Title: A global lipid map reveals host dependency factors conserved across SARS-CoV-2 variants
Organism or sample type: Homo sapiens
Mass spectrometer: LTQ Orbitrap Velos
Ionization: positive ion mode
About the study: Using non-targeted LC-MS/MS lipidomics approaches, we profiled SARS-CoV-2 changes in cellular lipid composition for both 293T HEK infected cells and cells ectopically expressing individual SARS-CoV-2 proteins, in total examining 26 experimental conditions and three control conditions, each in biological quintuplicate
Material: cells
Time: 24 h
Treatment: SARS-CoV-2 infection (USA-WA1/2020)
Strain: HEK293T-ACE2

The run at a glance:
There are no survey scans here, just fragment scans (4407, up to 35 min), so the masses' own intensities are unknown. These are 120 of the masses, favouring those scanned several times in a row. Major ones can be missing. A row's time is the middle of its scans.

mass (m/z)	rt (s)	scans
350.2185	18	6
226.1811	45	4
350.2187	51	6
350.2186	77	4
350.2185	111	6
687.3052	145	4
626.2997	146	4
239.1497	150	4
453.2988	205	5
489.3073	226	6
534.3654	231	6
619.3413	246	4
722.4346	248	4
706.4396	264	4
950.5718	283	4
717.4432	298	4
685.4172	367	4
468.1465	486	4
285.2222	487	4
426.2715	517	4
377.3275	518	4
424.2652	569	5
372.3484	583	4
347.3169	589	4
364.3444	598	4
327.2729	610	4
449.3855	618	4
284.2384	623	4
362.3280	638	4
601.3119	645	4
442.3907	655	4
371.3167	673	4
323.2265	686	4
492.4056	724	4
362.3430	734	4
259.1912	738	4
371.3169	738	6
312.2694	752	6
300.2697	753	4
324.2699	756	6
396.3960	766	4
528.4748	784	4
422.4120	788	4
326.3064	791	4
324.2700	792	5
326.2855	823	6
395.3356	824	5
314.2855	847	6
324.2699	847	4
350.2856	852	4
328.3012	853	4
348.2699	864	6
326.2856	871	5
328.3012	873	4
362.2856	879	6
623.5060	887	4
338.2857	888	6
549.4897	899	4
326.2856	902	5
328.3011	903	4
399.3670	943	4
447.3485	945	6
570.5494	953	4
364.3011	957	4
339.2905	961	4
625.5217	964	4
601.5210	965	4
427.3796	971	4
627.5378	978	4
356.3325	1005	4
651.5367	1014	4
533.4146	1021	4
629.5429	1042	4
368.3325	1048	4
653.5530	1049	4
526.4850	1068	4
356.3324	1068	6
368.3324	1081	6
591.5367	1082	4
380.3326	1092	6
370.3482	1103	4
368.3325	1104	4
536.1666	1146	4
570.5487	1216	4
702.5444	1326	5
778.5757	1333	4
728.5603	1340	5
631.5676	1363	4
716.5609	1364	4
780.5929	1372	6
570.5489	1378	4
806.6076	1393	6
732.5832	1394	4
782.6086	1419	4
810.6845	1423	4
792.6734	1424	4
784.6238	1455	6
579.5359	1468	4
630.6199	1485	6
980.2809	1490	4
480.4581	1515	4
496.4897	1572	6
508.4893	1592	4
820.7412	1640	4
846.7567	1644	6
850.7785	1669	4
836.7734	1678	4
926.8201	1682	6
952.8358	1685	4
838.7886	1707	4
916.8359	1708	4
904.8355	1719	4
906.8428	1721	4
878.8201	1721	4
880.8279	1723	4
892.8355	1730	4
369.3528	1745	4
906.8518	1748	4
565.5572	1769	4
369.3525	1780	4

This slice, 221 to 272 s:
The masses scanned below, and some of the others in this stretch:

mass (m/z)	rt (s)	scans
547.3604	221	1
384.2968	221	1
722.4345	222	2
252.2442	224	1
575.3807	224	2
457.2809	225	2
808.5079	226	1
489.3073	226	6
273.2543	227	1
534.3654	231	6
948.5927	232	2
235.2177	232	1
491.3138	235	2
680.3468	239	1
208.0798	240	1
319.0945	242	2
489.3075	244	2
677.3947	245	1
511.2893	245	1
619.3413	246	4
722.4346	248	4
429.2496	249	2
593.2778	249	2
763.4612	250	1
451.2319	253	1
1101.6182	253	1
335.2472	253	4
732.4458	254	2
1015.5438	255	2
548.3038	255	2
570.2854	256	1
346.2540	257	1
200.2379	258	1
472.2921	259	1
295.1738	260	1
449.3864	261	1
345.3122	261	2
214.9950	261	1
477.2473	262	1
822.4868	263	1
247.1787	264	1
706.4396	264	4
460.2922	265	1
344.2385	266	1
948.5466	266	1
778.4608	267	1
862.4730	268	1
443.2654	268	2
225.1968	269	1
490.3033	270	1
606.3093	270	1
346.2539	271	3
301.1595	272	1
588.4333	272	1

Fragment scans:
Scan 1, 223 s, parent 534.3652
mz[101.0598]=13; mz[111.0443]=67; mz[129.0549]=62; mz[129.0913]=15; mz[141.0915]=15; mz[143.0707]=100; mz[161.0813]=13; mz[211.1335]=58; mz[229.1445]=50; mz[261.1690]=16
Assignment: Likely formula C27H48O9 ([M+NH4]+, ion C27H52NO9+).
Peaks: m/z 229.1445 C12H21O4+; m/z 211.1335 C12H19O3+; m/z 161.0813 C7H13O4+; m/z 143.0707 C7H11O3+; m/z 141.0915 C8H13O2+; m/z 129.0913 C7H13O2+; m/z 129.0549 C6H9O3+; m/z 111.0443 C6H7O2+; m/z 101.0598 C5H9O2+

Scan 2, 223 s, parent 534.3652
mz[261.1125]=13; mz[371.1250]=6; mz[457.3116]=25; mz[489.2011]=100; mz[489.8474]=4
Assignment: Composition C27H52NO9+; not identified further. This scan alone may not settle the call. Much of the strong signal is not assigned to this ion.

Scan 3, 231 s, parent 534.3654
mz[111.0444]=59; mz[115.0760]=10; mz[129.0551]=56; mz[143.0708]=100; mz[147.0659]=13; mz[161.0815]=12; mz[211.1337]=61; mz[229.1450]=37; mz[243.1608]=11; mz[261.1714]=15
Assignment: Likely formula C27H48O9 ([M+NH4]+, ion C27H52NO9+).
Peaks: m/z 261.1714 C13H25O5+; m/z 243.1608 C13H23O4+; m/z 229.1450 C12H21O4+; m/z 211.1337 C12H19O3+; m/z 161.0815 C7H13O4+; m/z 147.0659 C6H11O4+; m/z 143.0708 C7H11O3+; m/z 129.0551 C6H9O3+; m/z 115.0760 C6H11O2+; m/z 111.0444 C6H7O2+

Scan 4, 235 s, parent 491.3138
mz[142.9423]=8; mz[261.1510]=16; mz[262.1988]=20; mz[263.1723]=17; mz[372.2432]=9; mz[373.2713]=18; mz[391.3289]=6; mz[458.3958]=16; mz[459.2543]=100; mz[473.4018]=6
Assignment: Tentative composition C25H45O9+. The selected precursor is its M+2 isotope peak.

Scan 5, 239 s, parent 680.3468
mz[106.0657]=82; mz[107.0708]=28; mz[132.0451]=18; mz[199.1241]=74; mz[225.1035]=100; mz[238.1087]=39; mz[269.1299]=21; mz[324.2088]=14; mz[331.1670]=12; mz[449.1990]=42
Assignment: Likely formula C39H45N5O6 ([M+H]+, ion C39H46N5O6+).
Peaks: m/z 331.1670 C18H23N2O4+; m/z 324.2088 C20H26N3O+; m/z 269.1299 C16H17N2O2+; m/z 225.1035 C14H13N2O+; m/z 199.1241 C13H15N2+; m/z 132.0451 C8H6NO+; m/z 106.0657 C7H8N+

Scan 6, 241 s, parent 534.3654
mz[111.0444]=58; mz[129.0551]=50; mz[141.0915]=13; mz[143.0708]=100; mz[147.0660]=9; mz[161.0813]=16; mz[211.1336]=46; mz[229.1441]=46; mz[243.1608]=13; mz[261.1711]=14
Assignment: Likely formula C27H48O9 ([M+NH4]+, ion C27H52NO9+).
Peaks: m/z 261.1711 C13H25O5+; m/z 243.1608 C13H23O4+; m/z 229.1441 C12H21O4+; m/z 211.1336 C12H19O3+; m/z 161.0813 C7H13O4+; m/z 147.0660 C6H11O4+; m/z 143.0708 C7H11O3+; m/z 141.0915 C8H13O2+; m/z 129.0551 C6H9O3+; m/z 111.0444 C6H7O2+

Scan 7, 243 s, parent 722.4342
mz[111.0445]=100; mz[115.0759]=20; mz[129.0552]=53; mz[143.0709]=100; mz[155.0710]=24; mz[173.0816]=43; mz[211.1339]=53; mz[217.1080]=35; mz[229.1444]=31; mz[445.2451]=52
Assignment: Likely formula C35H60O14 ([M+NH4]+, ion C35H64NO14+).
Peaks: m/z 445.2451 C22H37O9+; m/z 229.1444 C12H21O4+; m/z 217.1080 C10H17O5+; m/z 211.1339 C12H19O3+; m/z 173.0816 C8H13O4+; m/z 155.0710 C8H11O3+; m/z 143.0709 C7H11O3+; m/z 129.0552 C6H9O3+; m/z 115.0759 C6H11O2+; m/z 111.0445 C6H7O2+

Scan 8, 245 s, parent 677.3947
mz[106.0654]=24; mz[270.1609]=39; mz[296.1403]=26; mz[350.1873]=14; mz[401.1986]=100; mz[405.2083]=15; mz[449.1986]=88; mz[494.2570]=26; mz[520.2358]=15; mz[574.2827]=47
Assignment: Fragments with one fitting formula: 106.0654 C7H8N+.

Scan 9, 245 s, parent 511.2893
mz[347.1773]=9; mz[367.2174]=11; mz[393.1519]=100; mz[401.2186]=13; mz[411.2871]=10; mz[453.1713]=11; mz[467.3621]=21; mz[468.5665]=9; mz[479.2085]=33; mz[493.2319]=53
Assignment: Tentative composition C25H44NaO9+. Another ion of the same compound would help confirm this. Much of the strong signal is not assigned to this ion.

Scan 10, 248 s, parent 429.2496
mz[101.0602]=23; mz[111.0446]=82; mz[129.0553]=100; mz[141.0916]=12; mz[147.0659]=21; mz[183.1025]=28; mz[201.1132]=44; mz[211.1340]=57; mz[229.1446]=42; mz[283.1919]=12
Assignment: Composition C22H37O8+; not identified further.
Peaks: m/z 283.1919 C16H27O4+; m/z 229.1446 C12H21O4+; m/z 211.1340 C12H19O3+; m/z 201.1132 C10H17O4+; m/z 183.1025 C10H15O3+; m/z 147.0659 C6H11O4+; m/z 141.0916 C8H13O2+; m/z 129.0553 C6H9O3+; m/z 111.0446 C6H7O2+; m/z 101.0602 C5H9O2+

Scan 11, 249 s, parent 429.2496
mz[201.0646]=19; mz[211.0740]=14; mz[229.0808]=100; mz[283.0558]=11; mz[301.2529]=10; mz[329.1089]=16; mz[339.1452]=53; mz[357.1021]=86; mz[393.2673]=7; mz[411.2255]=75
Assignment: Composition C22H37O8+; not identified further. This scan alone may not settle the call. Much of the strong signal is not assigned to this ion.

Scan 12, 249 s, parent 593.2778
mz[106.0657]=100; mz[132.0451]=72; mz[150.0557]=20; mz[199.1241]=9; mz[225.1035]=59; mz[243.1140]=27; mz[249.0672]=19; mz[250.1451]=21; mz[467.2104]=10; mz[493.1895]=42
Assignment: Tentative composition C35H37N4O5+.
Peaks: m/z 493.1895 C29H25N4O4+; m/z 467.2104 C28H27N4O3+; m/z 250.1451 C14H20NO3+; m/z 249.0672 C15H9N2O2+; m/z 243.1140 C14H15N2O2+; m/z 225.1035 C14H13N2O+; m/z 199.1241 C13H15N2+; m/z 150.0557 C8H8NO2+; m/z 132.0451 C8H6NO+; m/z 106.0657 C7H8N+

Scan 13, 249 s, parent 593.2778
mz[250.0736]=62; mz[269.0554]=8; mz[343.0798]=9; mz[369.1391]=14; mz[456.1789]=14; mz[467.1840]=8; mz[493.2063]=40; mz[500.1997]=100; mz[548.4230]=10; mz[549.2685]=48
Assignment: Tentative composition C35H37N4O5+. This scan alone may not settle the call.

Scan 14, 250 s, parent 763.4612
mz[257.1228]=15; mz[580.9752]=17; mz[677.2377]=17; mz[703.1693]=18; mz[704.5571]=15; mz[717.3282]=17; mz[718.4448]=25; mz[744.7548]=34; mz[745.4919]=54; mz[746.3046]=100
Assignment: Composition C37H67N2O14+; not identified further. Another ion of the same compound would help confirm this. Much of the strong signal is not assigned to this ion.

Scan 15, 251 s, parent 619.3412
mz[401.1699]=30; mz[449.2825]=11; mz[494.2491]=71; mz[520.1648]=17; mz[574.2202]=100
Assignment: Tentative composition C37H43N6O3+. This scan alone may not settle the call. Much of the strong signal is not assigned to this ion.

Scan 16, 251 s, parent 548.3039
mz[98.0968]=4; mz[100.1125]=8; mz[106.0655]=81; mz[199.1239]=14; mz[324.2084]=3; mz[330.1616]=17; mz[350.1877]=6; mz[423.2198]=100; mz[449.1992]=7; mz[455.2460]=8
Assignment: Likely formula C34H37N5O2 ([M+H]+, ion C34H38N5O2+). Likely class: Benzene and substituted derivatives.
Candidates for C34H37N5O2 [M+H]+, with the chance of each: Nc1ccc(Cc2ccc(NC(=O)Nc3ccc(Cc4ccc(NC(=O)NC5CCCCC5)cc4)cc3)cc2)cc1 (in silico) (0.14); not listed (0.86)
Peaks: m/z 455.2460 C28H31N4O2+ loss of C6H7N; m/z 449.1992 C28H25N4O2+ loss of C6H13N; m/z 423.2198 C27H27N4O+; m/z 350.1877 C21H24N3O2+; m/z 330.1616 C21H20N3O+; m/z 199.1239 C13H15N2+; m/z 106.0655 C7H8N+; m/z 100.1125 C6H14N+; m/z 98.0968 C6H12N+

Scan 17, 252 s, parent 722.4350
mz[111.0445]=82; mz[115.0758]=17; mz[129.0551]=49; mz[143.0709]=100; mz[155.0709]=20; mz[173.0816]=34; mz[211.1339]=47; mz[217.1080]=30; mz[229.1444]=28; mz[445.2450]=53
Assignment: Likely formula C35H60O14 ([M+NH4]+, ion C35H64NO14+).
Peaks: m/z 445.2450 C22H37O9+; m/z 229.1444 C12H21O4+; m/z 217.1080 C10H17O5+; m/z 211.1339 C12H19O3+; m/z 173.0816 C8H13O4+; m/z 155.0709 C8H11O3+; m/z 143.0709 C7H11O3+; m/z 129.0551 C6H9O3+; m/z 115.0758 C6H11O2+; m/z 111.0445 C6H7O2+

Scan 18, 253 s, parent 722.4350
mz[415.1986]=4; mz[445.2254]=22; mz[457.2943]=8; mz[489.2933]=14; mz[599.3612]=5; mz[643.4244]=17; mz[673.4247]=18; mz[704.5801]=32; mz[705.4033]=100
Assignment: Composition C35H64NO14+; not identified further. This scan alone may not settle the call.

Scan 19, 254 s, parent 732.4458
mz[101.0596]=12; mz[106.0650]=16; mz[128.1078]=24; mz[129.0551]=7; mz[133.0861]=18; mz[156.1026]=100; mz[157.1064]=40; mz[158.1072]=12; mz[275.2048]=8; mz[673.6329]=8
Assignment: Fragments with one fitting formula: 156.1026 C8H14NO2+, 133.0861 C6H13O3+, 129.0551 C6H9O3+, 128.1078 C7H14NO+, 106.0650 C7H8N+. Often a marker: 133.0861 (polyethylene glycol unit); isomers are possible.

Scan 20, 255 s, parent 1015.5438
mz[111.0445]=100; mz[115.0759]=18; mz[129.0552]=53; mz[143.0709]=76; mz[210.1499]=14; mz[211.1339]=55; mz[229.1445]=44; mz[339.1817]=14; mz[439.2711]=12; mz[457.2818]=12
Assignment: Fragments with one fitting formula: 143.0709 C7H11O3+, 129.0552 C6H9O3+, 115.0759 C6H11O2+, 111.0445 C6H7O2+.

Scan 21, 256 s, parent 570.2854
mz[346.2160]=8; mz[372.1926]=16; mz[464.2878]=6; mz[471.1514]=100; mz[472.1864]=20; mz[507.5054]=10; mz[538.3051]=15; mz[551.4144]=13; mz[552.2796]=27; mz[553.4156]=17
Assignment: Elutes with scan 16, and together they fit one molecule, C34H37N5O2, as [M+H]+ there and [M+Na]+ here. So this ion is probably C34H37N5NaO2+.

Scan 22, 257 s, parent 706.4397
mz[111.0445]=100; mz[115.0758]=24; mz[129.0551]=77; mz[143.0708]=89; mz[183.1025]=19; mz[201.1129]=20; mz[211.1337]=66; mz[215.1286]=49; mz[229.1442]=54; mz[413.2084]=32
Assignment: Likely formula C35H60O13 ([M+NH4]+, ion C35H64NO13+).
Peaks: m/z 229.1442 C12H21O4+; m/z 215.1286 C11H19O4+; m/z 211.1337 C12H19O3+; m/z 201.1129 C10H17O4+; m/z 183.1025 C10H15O3+; m/z 143.0708 C7H11O3+; m/z 129.0551 C6H9O3+; m/z 115.0758 C6H11O2+; m/z 111.0445 C6H7O2+

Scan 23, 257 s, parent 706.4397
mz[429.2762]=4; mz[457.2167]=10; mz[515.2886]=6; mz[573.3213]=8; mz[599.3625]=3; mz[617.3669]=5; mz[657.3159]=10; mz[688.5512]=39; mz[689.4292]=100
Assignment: Composition C35H64NO13+; not identified further. This scan alone may not settle the call.

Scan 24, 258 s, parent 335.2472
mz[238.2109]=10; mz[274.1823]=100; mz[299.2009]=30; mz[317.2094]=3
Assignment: Candidate ion formulas, none certain: C16H36N2O3P+ 0.20.

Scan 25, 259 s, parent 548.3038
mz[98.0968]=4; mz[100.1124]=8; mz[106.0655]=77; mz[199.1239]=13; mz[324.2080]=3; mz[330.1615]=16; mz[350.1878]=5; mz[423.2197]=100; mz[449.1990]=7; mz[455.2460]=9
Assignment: Likely formula C34H37N5O2 ([M+H]+, ion C34H38N5O2+). Likely class: Benzene and substituted derivatives.
Candidates for C34H37N5O2 [M+H]+, with the chance of each: Nc1ccc(Cc2ccc(NC(=O)Nc3ccc(Cc4ccc(NC(=O)NC5CCCCC5)cc4)cc3)cc2)cc1 (in silico) (0.14); not listed (0.86)
Peaks: m/z 455.2460 C28H31N4O2+ loss of C6H7N; m/z 449.1990 C28H25N4O2+ loss of C6H13N; m/z 423.2197 C27H27N4O+; m/z 350.1878 C21H24N3O2+; m/z 330.1615 C21H20N3O+; m/z 199.1239 C13H15N2+; m/z 106.0655 C7H8N+; m/z 100.1124 C6H14N+; m/z 98.0968 C6H12N+

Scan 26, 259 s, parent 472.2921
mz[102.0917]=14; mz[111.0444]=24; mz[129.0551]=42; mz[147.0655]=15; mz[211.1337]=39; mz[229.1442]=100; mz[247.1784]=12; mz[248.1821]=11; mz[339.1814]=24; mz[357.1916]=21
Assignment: Tentative composition C24H42NO8+.
Peaks: m/z 357.1916 C18H29O7+; m/z 339.1814 C18H27O6+; m/z 229.1442 C12H21O4+; m/z 211.1337 C12H19O3+; m/z 147.0655 C6H11O4+; m/z 129.0551 C6H9O3+; m/z 111.0444 C6H7O2+

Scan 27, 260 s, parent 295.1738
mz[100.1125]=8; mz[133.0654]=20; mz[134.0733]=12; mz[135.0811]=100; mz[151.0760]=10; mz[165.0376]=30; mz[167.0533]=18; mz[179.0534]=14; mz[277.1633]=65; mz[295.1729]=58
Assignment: Tentative composition C17H27O2S+.
Peaks: m/z 295.1729 precursor; m/z 277.1633 C17H25OS+ loss of H2O; m/z 179.0534 C10H11OS+; m/z 167.0533 C9H11OS+; m/z 165.0376 C9H9OS+; m/z 151.0760 C9H11O2+; m/z 135.0811 C9H11O+; m/z 134.0733 C9H10O+•; m/z 133.0654 C9H9O+

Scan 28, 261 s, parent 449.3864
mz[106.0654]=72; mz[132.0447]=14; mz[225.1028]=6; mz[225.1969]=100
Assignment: The ion at 225.1969 would be the monomer if this is a proton-bound dimer. Fragments with one fitting formula: 106.0654 C7H8N+. Candidate ion formulas, none certain: C26H49N4O2+ 0.47.

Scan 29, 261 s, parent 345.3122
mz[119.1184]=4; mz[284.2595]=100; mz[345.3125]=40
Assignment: Tentative composition C19H41N2O3+.
Candidates for C19H40N2O3 [M+H]+, with the chance of each: C[N+](C)([O-])CCCNC(=O)CCCCCCCCCCCCCO (in silico) (0.13); not listed (0.87)
Peaks: m/z 345.3125 precursor; m/z 284.2595 C17H34NO2+ loss of C2H7NO

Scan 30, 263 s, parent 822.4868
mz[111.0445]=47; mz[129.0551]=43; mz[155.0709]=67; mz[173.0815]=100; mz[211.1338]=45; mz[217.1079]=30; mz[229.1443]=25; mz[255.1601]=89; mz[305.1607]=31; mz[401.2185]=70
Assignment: Tentative composition C40H72NO16+.
Peaks: m/z 401.2185 C20H33O8+; m/z 305.1607 C14H25O7+; m/z 255.1601 C14H23O4+; m/z 229.1443 C12H21O4+; m/z 217.1079 C10H17O5+; m/z 211.1338 C12H19O3+; m/z 173.0815 C8H13O4+; m/z 155.0709 C8H11O3+; m/z 129.0551 C6H9O3+; m/z 111.0445 C6H7O2+

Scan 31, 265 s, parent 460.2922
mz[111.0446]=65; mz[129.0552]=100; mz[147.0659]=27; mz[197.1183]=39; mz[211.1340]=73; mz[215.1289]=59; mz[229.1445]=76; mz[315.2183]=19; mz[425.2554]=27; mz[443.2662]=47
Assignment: [M+NH4]+ of C23H38O8; a weak lead is CC1(C)COC(=O)CCCCC(=O)OCCCCCCOC(=O)CCCCC(=O)OC1 or something close to it.
Candidates for C23H38O8 [M+NH4]+, with the chance of each: CC1(C)COC(=O)CCCCC(=O)OCCCCCCOC(=O)CCCCC(=O)OC1 (0.28); CC1(C)CCOC(=O)CCCCC(=O)OCC(C)(C)COC(=O)CCCCC(=O)OC1 (in silico) (0.06); not listed (0.66)
Peaks: m/z 443.2662 C23H39O8+ loss of NH3; m/z 425.2554 C23H37O7+ loss of H2O + NH3; m/z 315.2183 C17H31O5+; m/z 229.1445 C12H21O4+; m/z 215.1289 C11H19O4+; m/z 211.1340 C12H19O3+; m/z 197.1183 C11H17O3+; m/z 147.0659 C6H11O4+; m/z 129.0552 C6H9O3+; m/z 111.0446 C6H7O2+

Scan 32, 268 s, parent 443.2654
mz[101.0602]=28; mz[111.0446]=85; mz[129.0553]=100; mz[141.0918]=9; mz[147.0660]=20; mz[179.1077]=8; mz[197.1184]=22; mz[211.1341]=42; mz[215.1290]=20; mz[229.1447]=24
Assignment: Elutes with scan 31, and the two masses fit one molecule, C23H38O8, as [M+NH4]+ there and [M+H]+ here. So this ion is probably C23H39O8+.
Peaks: m/z 229.1447 C12H21O4+; m/z 215.1290 C11H19O4+; m/z 211.1341 C12H19O3+; m/z 197.1184 C11H17O3+; m/z 179.1077 C11H15O2+; m/z 147.0660 C6H11O4+; m/z 141.0918 C8H13O2+; m/z 129.0553 C6H9O3+; m/z 111.0446 C6H7O2+; m/z 101.0602 C5H9O2+

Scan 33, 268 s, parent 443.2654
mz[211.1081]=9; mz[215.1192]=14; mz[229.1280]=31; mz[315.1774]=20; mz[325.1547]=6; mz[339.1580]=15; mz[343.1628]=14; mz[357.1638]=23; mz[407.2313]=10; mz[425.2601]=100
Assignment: Elutes with scan 31, and the two masses fit one molecule, C23H38O8, as [M+NH4]+ there and [M+H]+ here. So this ion is probably C23H39O8+.

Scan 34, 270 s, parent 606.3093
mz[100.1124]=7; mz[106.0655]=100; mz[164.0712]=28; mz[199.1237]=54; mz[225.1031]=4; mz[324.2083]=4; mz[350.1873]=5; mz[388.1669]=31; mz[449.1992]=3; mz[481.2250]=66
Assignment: Fragments with one fitting formula: 106.0655 C7H8N+, 100.1124 C6H14N+.

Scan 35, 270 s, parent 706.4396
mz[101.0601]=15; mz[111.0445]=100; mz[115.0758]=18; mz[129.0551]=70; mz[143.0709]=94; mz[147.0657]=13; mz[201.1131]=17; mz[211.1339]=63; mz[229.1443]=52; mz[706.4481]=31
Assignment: Likely formula C35H60O13 ([M+NH4]+, ion C35H64NO13+).
Peaks: m/z 706.4481 precursor; m/z 229.1443 C12H21O4+; m/z 211.1339 C12H19O3+; m/z 201.1131 C10H17O4+; m/z 147.0657 C6H11O4+; m/z 143.0709 C7H11O3+; m/z 129.0551 C6H9O3+; m/z 115.0758 C6H11O2+; m/z 111.0445 C6H7O2+; m/z 101.0601 C5H9O2+

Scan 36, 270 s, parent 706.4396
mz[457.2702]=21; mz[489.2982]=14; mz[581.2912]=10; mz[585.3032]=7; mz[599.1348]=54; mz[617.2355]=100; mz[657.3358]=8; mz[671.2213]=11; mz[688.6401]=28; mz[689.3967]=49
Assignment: Composition C35H64NO13+; not identified further. This scan alone may not settle the call. Much of the strong signal is not assigned to this ion.

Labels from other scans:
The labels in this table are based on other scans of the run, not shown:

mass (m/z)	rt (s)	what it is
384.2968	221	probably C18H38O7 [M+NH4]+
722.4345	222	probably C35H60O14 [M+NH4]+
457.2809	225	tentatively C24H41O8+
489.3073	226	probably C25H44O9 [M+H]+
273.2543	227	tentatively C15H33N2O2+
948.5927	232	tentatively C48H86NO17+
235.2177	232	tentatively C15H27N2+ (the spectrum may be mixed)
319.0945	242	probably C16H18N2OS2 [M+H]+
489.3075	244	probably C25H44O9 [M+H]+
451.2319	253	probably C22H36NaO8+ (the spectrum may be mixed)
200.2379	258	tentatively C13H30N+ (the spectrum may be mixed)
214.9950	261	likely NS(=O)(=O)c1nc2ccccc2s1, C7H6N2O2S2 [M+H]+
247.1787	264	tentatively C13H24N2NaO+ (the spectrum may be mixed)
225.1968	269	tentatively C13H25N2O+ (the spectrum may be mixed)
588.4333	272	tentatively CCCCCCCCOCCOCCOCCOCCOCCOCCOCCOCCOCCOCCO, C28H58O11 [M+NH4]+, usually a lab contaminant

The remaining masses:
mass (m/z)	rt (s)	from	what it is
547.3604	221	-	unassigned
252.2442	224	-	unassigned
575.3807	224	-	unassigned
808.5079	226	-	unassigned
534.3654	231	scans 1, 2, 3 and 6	probably C27H48O9 [M+NH4]+
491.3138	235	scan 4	perhaps an isotope peak of C25H45O9+
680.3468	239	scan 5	probably C39H45N5O6 [M+H]+
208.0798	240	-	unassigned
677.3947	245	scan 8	unassigned
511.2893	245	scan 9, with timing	probably [M+Na]+ of the molecule that gives 489.3075 (C25H44O9)
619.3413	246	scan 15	tentatively C37H43N6O3+ (the spectrum may be mixed)
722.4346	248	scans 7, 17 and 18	probably C35H60O14 [M+NH4]+
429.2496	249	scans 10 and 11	C22H37O8+
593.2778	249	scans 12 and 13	tentatively C35H37N4O5+
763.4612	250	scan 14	probably C37H67N2O14+ (the spectrum may be mixed)
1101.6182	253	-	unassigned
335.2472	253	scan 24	unassigned
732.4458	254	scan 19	unassigned
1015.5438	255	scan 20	unassigned
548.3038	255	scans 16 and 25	probably C34H37N5O2 [M+H]+
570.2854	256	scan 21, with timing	probably [M+Na]+ of the molecule that gives 548.3038 (C34H37N5O2)
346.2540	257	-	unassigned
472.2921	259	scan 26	tentatively C24H42NO8+
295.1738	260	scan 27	tentatively C17H27O2S+
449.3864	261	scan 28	unassigned
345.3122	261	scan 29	tentatively C19H41N2O3+
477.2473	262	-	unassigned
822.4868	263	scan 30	tentatively C40H72NO16+
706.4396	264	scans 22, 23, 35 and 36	probably C35H60O13 [M+NH4]+
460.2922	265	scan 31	tentatively CC1(C)COC(=O)CCCCC(=O)OCCCCCCOC(=O)CCCCC(=O)OC1 or an isomer, C23H38O8 [M+NH4]+, usually a lab contaminant
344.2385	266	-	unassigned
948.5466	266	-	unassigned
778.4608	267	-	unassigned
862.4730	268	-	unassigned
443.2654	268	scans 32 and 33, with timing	probably [M+H]+ of the molecule that gives 460.2922 (C23H38O8), usually a lab contaminant
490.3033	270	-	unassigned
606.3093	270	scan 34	unassigned
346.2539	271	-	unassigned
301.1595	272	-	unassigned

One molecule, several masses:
- At 244 s, 2 masses probably come from one molecule, C25H44O9: 489.3075 [M+H]+ and 511.2893 [M+Na]+.
- At 255 s, 2 masses probably come from one molecule, C34H37N5O2: 548.3038 [M+H]+ and 570.2854 [M+Na]+.
- At 265 s, 2 masses probably come from one molecule, tentatively CC1(C)COC(=O)CCCCC(=O)OCCCCCCOC(=O)CCCCC(=O)OC1 or an isomer (C23H38O8), usually a lab contaminant: 460.2922 [M+NH4]+ and 443.2654 [M+H]+.